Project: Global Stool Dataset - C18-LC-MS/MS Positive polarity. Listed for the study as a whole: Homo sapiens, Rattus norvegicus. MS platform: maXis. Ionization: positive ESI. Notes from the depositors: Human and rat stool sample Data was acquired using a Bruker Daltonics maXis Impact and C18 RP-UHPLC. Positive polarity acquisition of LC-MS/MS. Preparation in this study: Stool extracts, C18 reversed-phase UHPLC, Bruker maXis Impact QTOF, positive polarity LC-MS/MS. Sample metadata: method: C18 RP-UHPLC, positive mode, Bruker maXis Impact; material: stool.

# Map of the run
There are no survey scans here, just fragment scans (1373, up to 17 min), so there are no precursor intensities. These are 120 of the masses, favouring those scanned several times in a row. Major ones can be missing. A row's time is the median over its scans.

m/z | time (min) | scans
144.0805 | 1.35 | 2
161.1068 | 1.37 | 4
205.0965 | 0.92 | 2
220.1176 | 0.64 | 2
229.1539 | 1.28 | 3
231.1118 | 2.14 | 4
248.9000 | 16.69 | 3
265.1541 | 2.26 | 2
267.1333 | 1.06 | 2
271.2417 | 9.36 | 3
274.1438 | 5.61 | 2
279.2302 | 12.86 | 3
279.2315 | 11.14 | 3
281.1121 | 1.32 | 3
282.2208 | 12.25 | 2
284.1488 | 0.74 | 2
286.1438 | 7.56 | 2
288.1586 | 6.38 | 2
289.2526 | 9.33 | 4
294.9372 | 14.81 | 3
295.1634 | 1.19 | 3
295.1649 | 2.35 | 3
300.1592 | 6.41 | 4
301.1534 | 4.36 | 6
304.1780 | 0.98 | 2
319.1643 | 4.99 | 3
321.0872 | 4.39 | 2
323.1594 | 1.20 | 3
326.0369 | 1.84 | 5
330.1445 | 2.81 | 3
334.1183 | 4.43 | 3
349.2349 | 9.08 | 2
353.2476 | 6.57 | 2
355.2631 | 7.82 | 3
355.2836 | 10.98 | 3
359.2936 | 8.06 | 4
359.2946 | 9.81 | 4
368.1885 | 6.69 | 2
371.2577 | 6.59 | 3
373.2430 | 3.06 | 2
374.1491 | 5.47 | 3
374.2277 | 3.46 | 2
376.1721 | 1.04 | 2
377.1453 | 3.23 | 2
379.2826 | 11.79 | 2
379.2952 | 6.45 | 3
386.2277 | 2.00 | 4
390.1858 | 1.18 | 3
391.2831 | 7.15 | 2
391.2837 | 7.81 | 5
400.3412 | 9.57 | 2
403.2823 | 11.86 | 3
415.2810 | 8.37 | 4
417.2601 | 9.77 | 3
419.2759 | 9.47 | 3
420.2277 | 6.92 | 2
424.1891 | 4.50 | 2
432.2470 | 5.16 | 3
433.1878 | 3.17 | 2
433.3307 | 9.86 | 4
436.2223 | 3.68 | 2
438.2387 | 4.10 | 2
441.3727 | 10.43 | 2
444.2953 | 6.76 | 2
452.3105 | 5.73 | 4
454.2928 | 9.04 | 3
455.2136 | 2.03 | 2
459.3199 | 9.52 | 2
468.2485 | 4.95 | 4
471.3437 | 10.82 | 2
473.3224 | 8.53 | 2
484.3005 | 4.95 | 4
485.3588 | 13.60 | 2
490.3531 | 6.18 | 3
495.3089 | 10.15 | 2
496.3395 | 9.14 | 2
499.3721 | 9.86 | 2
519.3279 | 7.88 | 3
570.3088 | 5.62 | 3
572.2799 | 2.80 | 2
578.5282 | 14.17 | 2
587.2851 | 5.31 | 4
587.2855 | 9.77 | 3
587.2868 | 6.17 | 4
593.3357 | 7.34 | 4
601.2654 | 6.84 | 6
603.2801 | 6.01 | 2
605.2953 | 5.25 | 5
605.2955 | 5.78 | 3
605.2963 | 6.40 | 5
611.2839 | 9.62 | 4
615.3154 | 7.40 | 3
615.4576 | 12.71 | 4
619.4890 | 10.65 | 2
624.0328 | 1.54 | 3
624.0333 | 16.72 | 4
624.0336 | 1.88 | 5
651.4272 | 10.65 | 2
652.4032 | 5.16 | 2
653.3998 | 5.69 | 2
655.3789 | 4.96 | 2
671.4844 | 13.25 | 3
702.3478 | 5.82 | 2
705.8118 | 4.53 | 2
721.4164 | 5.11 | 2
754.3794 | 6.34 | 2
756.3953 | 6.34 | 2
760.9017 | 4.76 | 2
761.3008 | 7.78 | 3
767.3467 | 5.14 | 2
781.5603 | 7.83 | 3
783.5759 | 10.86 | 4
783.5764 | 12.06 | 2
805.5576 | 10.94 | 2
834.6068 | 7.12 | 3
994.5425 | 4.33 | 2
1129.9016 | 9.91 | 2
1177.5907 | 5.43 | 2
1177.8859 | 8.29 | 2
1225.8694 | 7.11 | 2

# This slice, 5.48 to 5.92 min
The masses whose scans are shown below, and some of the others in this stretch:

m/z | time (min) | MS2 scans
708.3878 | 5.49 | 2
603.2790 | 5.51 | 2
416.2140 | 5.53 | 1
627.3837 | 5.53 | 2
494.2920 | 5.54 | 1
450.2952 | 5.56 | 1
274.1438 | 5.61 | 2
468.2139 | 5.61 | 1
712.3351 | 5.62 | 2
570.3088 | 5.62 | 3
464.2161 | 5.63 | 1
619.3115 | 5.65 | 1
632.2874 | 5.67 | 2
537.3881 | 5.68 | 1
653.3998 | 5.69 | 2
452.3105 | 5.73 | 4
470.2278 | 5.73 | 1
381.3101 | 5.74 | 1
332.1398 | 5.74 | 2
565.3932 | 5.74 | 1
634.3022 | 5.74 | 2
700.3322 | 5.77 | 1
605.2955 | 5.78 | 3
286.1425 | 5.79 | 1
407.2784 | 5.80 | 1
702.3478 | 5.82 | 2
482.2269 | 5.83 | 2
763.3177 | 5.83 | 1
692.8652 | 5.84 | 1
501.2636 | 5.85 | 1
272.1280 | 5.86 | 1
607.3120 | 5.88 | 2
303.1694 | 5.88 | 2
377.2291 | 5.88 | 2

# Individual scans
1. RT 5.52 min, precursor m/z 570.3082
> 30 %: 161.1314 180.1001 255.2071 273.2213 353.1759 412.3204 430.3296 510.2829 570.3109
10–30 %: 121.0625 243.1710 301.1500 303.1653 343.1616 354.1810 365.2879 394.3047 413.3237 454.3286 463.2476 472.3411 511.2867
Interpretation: Ion C29H48NO8S+, likely [M+H]+ of C29H47NO8S; structure open.
Peaks:
  570.3109 precursor
  472.3411 C29H46NO4+ loss of H2O4S
  463.2476 C26H39O5S+
  454.3286 C26H46O6+•
  430.3296 C27H44NO3+
  412.3204 C27H42NO2+
  394.3047 C24H42O4+•
  353.1759 C19H29O4S+
  343.1616 C16H25NO7+•
  273.2213 C19H29O+
  161.1314 C12H17+

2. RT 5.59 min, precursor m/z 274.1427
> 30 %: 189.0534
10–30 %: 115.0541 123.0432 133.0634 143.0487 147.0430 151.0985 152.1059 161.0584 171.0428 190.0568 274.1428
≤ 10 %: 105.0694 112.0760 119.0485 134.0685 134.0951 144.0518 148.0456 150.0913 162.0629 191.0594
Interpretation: Tentatively O=C(C=CC=Cc1ccc(O)c(O)c1)N1CCCCC1 (C16H19NO3, [M+H]+).
Possible structures for C16H19NO3 [M+H]+ (probability):
  O=C(C=CC=Cc1ccc(O)c(O)c1)N1CCCCC1 (0.65)
  O=C(C=CC=Cc1cccc(O)c1O)N1CCCCC1 (in silico) (0.03)
  not listed (0.32)
Peaks:
  274.1428 precursor
  189.0534 C11H9O3+ loss of C5H11N
  171.0428 C11H7O2+
  161.0584 C10H9O2+
  152.1059 C9H14NO+
  151.0985 C9H13NO+•
  147.0430 C9H7O2+
  143.0487 C10H7O+
  133.0634 C9H9O+
  123.0432 C7H7O2+
  115.0541 C9H7+
  105.0694 C8H9+

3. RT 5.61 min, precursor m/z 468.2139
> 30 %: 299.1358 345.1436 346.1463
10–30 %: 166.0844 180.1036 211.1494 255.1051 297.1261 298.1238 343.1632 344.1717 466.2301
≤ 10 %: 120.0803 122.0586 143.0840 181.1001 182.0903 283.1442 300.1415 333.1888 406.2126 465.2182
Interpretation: By mass alone: 120.0803 C8H10N+. No confident formula. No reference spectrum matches.

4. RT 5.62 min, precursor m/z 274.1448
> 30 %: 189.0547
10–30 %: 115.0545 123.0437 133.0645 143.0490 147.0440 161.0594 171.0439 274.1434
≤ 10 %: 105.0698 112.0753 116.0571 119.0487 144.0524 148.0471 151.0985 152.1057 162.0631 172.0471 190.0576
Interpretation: Composition C16H20NO3+; not identified further.
Peaks:
  274.1434 precursor
  189.0547 C11H9O3+ loss of C5H11N
  171.0439 C11H7O2+
  161.0594 C10H9O2+
  152.1057 C9H14NO+
  147.0440 C9H7O2+
  143.0490 C10H7O+
  133.0645 C9H9O+
  123.0437 C7H7O2+
  115.0545 C9H7+
  105.0698 C8H9+

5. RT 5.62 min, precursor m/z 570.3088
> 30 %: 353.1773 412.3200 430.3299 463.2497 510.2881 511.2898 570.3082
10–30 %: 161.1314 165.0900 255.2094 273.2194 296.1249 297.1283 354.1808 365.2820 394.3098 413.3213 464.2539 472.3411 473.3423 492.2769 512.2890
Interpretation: Ion C29H48NO8S+, likely [M+H]+ of C29H47NO8S; structure open. Class: Steroids and steroid derivatives.
Peaks:
  570.3082 precursor
  510.2881 C27H44NO6S+ loss of C2H4O2
  492.2769 C27H42NO5S+ loss of C2H6O3
  472.3411 C29H46NO4+ loss of H2O4S
  463.2497 C26H39O5S+
  430.3299 C27H44NO3+
  412.3200 C27H42NO2+
  394.3098 C27H40NO+
  365.2820 C26H37O+
  353.1773 C19H29O4S+
  296.1249 C15H20O6+•
  273.2194 C19H29O+
  255.2094 C19H27+
  165.0900 C10H13O2+
  161.1314 C12H17+

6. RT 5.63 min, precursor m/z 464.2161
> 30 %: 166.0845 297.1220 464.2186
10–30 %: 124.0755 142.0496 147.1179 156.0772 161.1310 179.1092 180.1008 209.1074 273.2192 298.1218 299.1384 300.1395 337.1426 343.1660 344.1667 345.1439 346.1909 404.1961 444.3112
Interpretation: By mass alone: 142.0496 C6H8NO3+, 124.0755 C7H10NO+. No confident formula. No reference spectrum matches.

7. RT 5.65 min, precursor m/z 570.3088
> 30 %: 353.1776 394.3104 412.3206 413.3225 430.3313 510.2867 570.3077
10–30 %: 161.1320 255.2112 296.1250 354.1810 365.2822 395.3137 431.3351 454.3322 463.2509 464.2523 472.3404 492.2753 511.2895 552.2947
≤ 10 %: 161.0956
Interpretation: Ion C29H48NO8S+, likely [M+H]+ of C29H47NO8S; structure open. Class: Steroids and steroid derivatives.
Peaks:
  570.3077 precursor
  552.2947 C29H46NO7S+ loss of H2O
  510.2867 C27H44NO6S+ loss of C2H4O2
  492.2753 C27H42NO5S+ loss of C2H6O3
  472.3404 C29H46NO4+ loss of H2O4S
  463.2509 C26H39O5S+
  454.3322 C26H48NO3S+
  412.3206 C27H42NO2+
  365.2822 C26H37O+
  353.1776 C19H29O4S+
  296.1250 C15H20O6+•
  255.2112 C19H27+
  161.1320 C12H17+
  161.0956 C11H13O+

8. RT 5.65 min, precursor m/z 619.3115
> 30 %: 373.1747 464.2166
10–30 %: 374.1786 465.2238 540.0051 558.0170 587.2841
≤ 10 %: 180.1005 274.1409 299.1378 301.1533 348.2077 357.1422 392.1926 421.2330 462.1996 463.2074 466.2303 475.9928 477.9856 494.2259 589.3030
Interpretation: Ion C34H43N4O7+, likely [M+H]+ of C34H42N4O7; structure open. Class: Tetrapyrroles and derivatives.
Peaks:
  589.3030 C33H41N4O6+ loss of CH2O
  587.2841 C33H39N4O6+ loss of CH4O
  494.2259 C27H32N3O6+
  466.2303 C26H32N3O5+
  464.2166 C26H30N3O5+
  462.1996 C26H28N3O5+
  421.2330 C22H33N2O6+
  373.1747 C20H25N2O5+
  357.1422 C19H21N2O5+
  301.1533 C17H21N2O3+
  299.1378 C17H19N2O3+
  180.1005 C10H14NO2+

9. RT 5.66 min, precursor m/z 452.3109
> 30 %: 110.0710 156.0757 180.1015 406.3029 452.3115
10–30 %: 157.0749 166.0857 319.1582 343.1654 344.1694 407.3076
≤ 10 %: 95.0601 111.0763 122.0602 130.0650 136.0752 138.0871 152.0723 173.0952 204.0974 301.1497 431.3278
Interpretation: Ion C24H42N3O5+, likely [M+H]+ of C24H41N3O5; structure open.
Possible structures for C24H41N3O5 [M+H]+ (probability):
  O=C(O)CCCCCCCCCCCCCCCCC(=O)NC(Cc1cnc[nH]1)C(=O)O (in silico) (0.13)
  not listed (0.87)
Peaks:
  452.3115 precursor
  406.3029 C23H40N3O3+ loss of CH2O2
  204.0974 C7H14N3O4+
  180.1015 C10H14NO2+
  173.0952 C12H13O+
  166.0857 C9H12NO2+
  157.0749 C10H9N2+
  156.0757 C6H10N3O2+
  138.0871 C3H12N3O3+
  136.0752 C8H10NO+
  130.0650 C9H8N+
  122.0602 C7H8NO+
  110.0710 C5H8N3+
  95.0601 C5H7N2+

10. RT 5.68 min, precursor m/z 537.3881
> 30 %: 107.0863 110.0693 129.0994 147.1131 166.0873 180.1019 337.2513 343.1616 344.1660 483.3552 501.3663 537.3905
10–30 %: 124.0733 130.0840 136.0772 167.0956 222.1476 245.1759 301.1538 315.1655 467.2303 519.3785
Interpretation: Best ion formula, uncertain: C30H53N2O6+.

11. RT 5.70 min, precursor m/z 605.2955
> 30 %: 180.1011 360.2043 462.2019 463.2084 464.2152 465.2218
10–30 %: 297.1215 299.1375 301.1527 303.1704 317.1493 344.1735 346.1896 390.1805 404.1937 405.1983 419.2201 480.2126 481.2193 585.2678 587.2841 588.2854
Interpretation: Ion C33H41N4O7+, likely [M+H]+ of C33H40N4O7; structure open. Class: Tetrapyrroles and derivatives.
Peaks:
  587.2841 C33H39N4O6+ loss of H2O
  481.2193 C28H33O7+
  480.2126 C26H30N3O6+
  464.2152 C26H30N3O5+
  462.2019 C26H28N3O5+
  419.2201 C27H31O4+
  404.1937 C24H26N3O3+
  390.1805 C23H24N3O3+
  360.2043 C23H26N3O+
  346.1896 C22H24N3O+
  344.1735 C22H22N3O+
  317.1493 C17H21N2O4+
  303.1704 C17H23N2O3+
  301.1527 C17H21N2O3+
  299.1375 C17H19N2O3+
  297.1215 C17H17N2O3+
  180.1011 C10H14NO2+

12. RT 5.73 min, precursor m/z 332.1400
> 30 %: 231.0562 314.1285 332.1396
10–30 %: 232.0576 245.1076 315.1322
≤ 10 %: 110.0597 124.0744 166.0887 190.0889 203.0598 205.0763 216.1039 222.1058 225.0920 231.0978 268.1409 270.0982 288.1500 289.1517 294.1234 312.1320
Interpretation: Composition C17H19FN3O3+; not identified further. Class: Quinolines and derivatives.
Peaks:
  332.1396 precursor
  314.1285 C17H17FN3O2+ loss of H2O
  312.1320 C17H18N3O3+ loss of HF
  288.1500 C16H19FN3O+ loss of CO2
  231.0562 C12H8FN2O2+
  124.0744 C7H10NO+

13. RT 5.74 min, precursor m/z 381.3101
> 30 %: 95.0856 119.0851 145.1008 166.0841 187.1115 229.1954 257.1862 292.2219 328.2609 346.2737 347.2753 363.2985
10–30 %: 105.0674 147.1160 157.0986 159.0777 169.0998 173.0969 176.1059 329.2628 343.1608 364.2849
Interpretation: Best ion formula, uncertain: C22H41N2O3+.

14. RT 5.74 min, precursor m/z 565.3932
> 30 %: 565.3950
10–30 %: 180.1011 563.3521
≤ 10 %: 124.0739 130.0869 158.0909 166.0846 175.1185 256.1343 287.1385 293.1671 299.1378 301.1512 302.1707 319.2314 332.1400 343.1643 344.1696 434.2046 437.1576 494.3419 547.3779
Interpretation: Tentatively Arg-CA, CC(CCC(=O)NC(CCCNC(=N)N)C(=O)O)C1CCC2C3C(O)CC4CC(O)CCC4(C)C3CC(O)C12C or a related isomer (C30H52N4O6, [M+H]+). A better scan would help confirm this.
Peaks:
  565.3950 precursor
  344.1696 C14H24N4O6+•
  319.2314 C14H31N4O4+
  302.1707 C13H24N3O5+
  299.1378 C17H19N2O3+
  287.1385 C16H19N2O3+
  180.1011 C10H14NO2+
  175.1185 C6H15N4O2+
  166.0846 C7H10N4O+•
  158.0909 C6H12N3O2+
  124.0739 C5H8N4+•

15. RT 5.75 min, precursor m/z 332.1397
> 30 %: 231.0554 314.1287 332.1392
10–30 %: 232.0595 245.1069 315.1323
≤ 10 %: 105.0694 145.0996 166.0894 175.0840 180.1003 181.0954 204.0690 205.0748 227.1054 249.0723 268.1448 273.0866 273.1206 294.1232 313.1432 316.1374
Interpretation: Composition C17H19FN3O3+; not identified further. Class: Quinolines and derivatives.
Peaks:
  332.1392 precursor
  314.1287 C17H17FN3O2+ loss of H2O
  231.0554 C12H8FN2O2+

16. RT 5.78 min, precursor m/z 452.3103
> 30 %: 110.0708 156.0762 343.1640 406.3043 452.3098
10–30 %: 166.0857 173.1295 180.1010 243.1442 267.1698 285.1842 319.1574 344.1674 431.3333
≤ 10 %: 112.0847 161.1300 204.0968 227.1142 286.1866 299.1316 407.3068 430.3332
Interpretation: Best ion formula, uncertain: C24H42N3O5+.

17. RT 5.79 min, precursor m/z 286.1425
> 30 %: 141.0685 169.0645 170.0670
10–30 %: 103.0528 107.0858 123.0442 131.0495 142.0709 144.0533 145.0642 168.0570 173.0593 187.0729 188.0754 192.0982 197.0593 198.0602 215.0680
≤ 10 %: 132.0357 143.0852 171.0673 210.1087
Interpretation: Best ion formula, uncertain: C17H20NO3+.
Peaks:
  197.0593 C13H9O2+ loss of C4H11NO
  173.0593 C11H9O2+
  169.0645 C12H9O+
  168.0570 C12H8O+•
  145.0642 C10H9O+
  143.0852 C11H11+
  141.0685 C11H9+
  131.0495 C9H7O+
  123.0442 C7H7O2+
  107.0858 C8H11+

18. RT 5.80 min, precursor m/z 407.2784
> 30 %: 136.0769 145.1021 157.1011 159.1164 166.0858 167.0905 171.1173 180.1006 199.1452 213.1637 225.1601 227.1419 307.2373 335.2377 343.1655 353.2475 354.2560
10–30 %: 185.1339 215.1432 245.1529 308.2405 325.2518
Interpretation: Composition C24H39O5+; not identified further. Much of the strong signal is not assigned to this ion.

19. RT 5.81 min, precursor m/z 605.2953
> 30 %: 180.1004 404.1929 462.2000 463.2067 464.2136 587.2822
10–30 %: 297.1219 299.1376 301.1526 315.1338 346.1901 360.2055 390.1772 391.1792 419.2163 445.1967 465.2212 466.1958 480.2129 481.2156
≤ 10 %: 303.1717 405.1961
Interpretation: Ion C33H41N4O7+, likely [M+H]+ of C33H40N4O7; structure open.
Peaks:
  587.2822 C33H39N4O6+ loss of H2O
  466.1958 C25H28N3O6+
  463.2067 C26H29N3O5+•
  462.2000 C26H28N3O5+
  445.1967 C23H29N2O7+
  419.2163 C22H31N2O6+
  404.1929 C21H28N2O6+•
  390.1772 C20H26N2O6+•
  360.2055 C23H26N3O+
  346.1901 C22H24N3O+
  315.1338 C17H19N2O4+
  301.1526 C17H21N2O3+
  299.1376 C17H19N2O3+
  297.1219 C17H17N2O3+
  180.1004 C10H14NO2+

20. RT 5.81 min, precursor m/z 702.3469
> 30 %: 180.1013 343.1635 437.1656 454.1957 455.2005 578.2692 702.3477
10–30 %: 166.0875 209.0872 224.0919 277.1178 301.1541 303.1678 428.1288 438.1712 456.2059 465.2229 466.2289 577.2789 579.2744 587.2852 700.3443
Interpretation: Formula candidates: C41H47F3N3O4+, score 0.83. The first would be C41H46F3N3O4 as [M+H]+. Assuming C41H47F3N3O4+: assigned product ions: 578.2692 C37H37FNO4+, 577.2789 C38H36F3N2+, 428.1288 C26H19FNO4+, 343.1635 C19H23N2O4+, 224.0919 C11H14NO4+, 209.0872 C11H11F2N2+, 180.1013 C10H14NO2+, 166.0875 C6H13FNO3+. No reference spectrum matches.

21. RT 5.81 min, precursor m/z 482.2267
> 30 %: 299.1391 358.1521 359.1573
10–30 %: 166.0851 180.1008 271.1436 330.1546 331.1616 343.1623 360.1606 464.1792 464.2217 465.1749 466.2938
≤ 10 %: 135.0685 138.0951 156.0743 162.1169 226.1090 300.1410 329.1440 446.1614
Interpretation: Ion C26H32N3O6+, likely [M+H]+ of C26H31N3O6; structure open.
Peaks:
  359.1573 C19H23N2O5+
  358.1521 C19H22N2O5+•
  343.1623 C19H23N2O4+
  330.1546 C18H22N2O4+•
  299.1391 C17H19N2O3+
  271.1436 C16H19N2O2+
  180.1008 C10H14NO2+
  166.0851 C9H12NO2+

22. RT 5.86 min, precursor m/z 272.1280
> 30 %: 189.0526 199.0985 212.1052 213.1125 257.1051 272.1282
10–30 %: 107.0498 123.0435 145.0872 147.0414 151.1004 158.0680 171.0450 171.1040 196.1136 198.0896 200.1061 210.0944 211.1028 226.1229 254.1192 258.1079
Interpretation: Composition C16H18NO3+; not identified further. A better scan would help confirm this.

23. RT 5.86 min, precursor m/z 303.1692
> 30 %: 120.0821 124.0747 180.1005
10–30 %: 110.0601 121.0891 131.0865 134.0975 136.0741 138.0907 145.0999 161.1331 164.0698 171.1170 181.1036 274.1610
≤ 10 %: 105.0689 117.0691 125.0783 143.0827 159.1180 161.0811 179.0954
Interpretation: Ion C17H23N2O3+, likely [M+H]+ of C17H22N2O3; structure open. A better scan would help confirm this.
Peaks:
  180.1005 C10H14NO2+
  171.1170 C13H15+
  164.0698 C9H10NO2+
  145.0999 C11H13+
  138.0907 C8H12NO+
  124.0747 C7H10NO+
  121.0891 C8H11N+•
  117.0691 C9H9+
  110.0601 C6H8NO+
  105.0689 C8H9+

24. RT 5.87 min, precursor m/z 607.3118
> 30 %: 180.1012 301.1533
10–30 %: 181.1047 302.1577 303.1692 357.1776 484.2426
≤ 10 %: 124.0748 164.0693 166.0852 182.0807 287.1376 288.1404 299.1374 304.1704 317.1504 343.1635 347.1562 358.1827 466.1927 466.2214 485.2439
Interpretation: Ion C33H43N4O7+, likely [M+H]+ of C33H42N4O7; structure open. Class: Tetrapyrroles and derivatives.
Peaks:
  485.2439 C30H33N2O4+
  484.2426 C26H34N3O6+
  347.1562 C13H23N4O7+
  303.1692 C17H23N2O3+
  301.1533 C17H21N2O3+
  299.1374 C17H19N2O3+
  287.1376 C16H19N2O3+
  182.0807 C9H12NO3+
  180.1012 C10H14NO2+
  164.0693 C9H10NO2+

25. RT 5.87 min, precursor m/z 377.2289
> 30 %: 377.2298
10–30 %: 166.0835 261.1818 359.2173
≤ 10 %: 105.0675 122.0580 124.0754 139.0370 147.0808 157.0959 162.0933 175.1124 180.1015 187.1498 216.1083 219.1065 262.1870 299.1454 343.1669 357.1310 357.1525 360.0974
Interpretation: Precursor loses H2O to 359.2173. By mass alone: 124.0754 C7H10NO+. No confident formula. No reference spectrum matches.

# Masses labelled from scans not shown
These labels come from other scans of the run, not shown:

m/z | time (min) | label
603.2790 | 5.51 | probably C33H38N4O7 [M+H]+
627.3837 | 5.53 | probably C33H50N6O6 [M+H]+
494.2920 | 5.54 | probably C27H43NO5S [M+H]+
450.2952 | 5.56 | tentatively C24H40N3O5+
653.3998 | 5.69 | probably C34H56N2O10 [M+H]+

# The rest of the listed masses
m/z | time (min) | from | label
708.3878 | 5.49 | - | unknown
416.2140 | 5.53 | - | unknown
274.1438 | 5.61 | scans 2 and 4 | tentatively O=C(C=CC=Cc1ccc(O)c(O)c1)N1CCCCC1, C16H19NO3 [M+H]+
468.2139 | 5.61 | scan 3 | unknown
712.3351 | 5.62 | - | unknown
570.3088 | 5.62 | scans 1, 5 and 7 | probably C29H47NO8S [M+H]+
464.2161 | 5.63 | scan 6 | unknown
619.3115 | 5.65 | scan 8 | probably C34H42N4O7 [M+H]+
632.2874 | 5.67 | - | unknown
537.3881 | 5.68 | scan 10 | tentatively C30H53N2O6+
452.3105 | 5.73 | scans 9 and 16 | probably C24H41N3O5 [M+H]+
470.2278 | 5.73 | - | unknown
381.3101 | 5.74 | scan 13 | tentatively C22H41N2O3+
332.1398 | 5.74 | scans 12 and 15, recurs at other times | C17H19FN3O3+ (perhaps background, or a peak's tail)
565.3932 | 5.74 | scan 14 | tentatively Arg-CA or an isomer, C30H52N4O6 [M+H]+
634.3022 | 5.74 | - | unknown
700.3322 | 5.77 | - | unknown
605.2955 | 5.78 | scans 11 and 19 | probably C33H40N4O7 [M+H]+
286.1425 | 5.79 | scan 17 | tentatively C17H20NO3+
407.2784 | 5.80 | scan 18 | probably C24H39O5+ (the spectrum may be mixed)
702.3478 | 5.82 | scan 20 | unknown
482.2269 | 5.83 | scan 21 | probably C26H31N3O6 [M+H]+
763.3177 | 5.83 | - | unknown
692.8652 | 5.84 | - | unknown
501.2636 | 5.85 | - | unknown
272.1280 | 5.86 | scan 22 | probably C16H18NO3+
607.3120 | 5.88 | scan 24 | probably C33H42N4O7 [M+H]+
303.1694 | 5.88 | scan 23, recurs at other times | probably C17H22N2O3 [M+H]+ (perhaps background, or a peak's tail)
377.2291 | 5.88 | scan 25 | unknown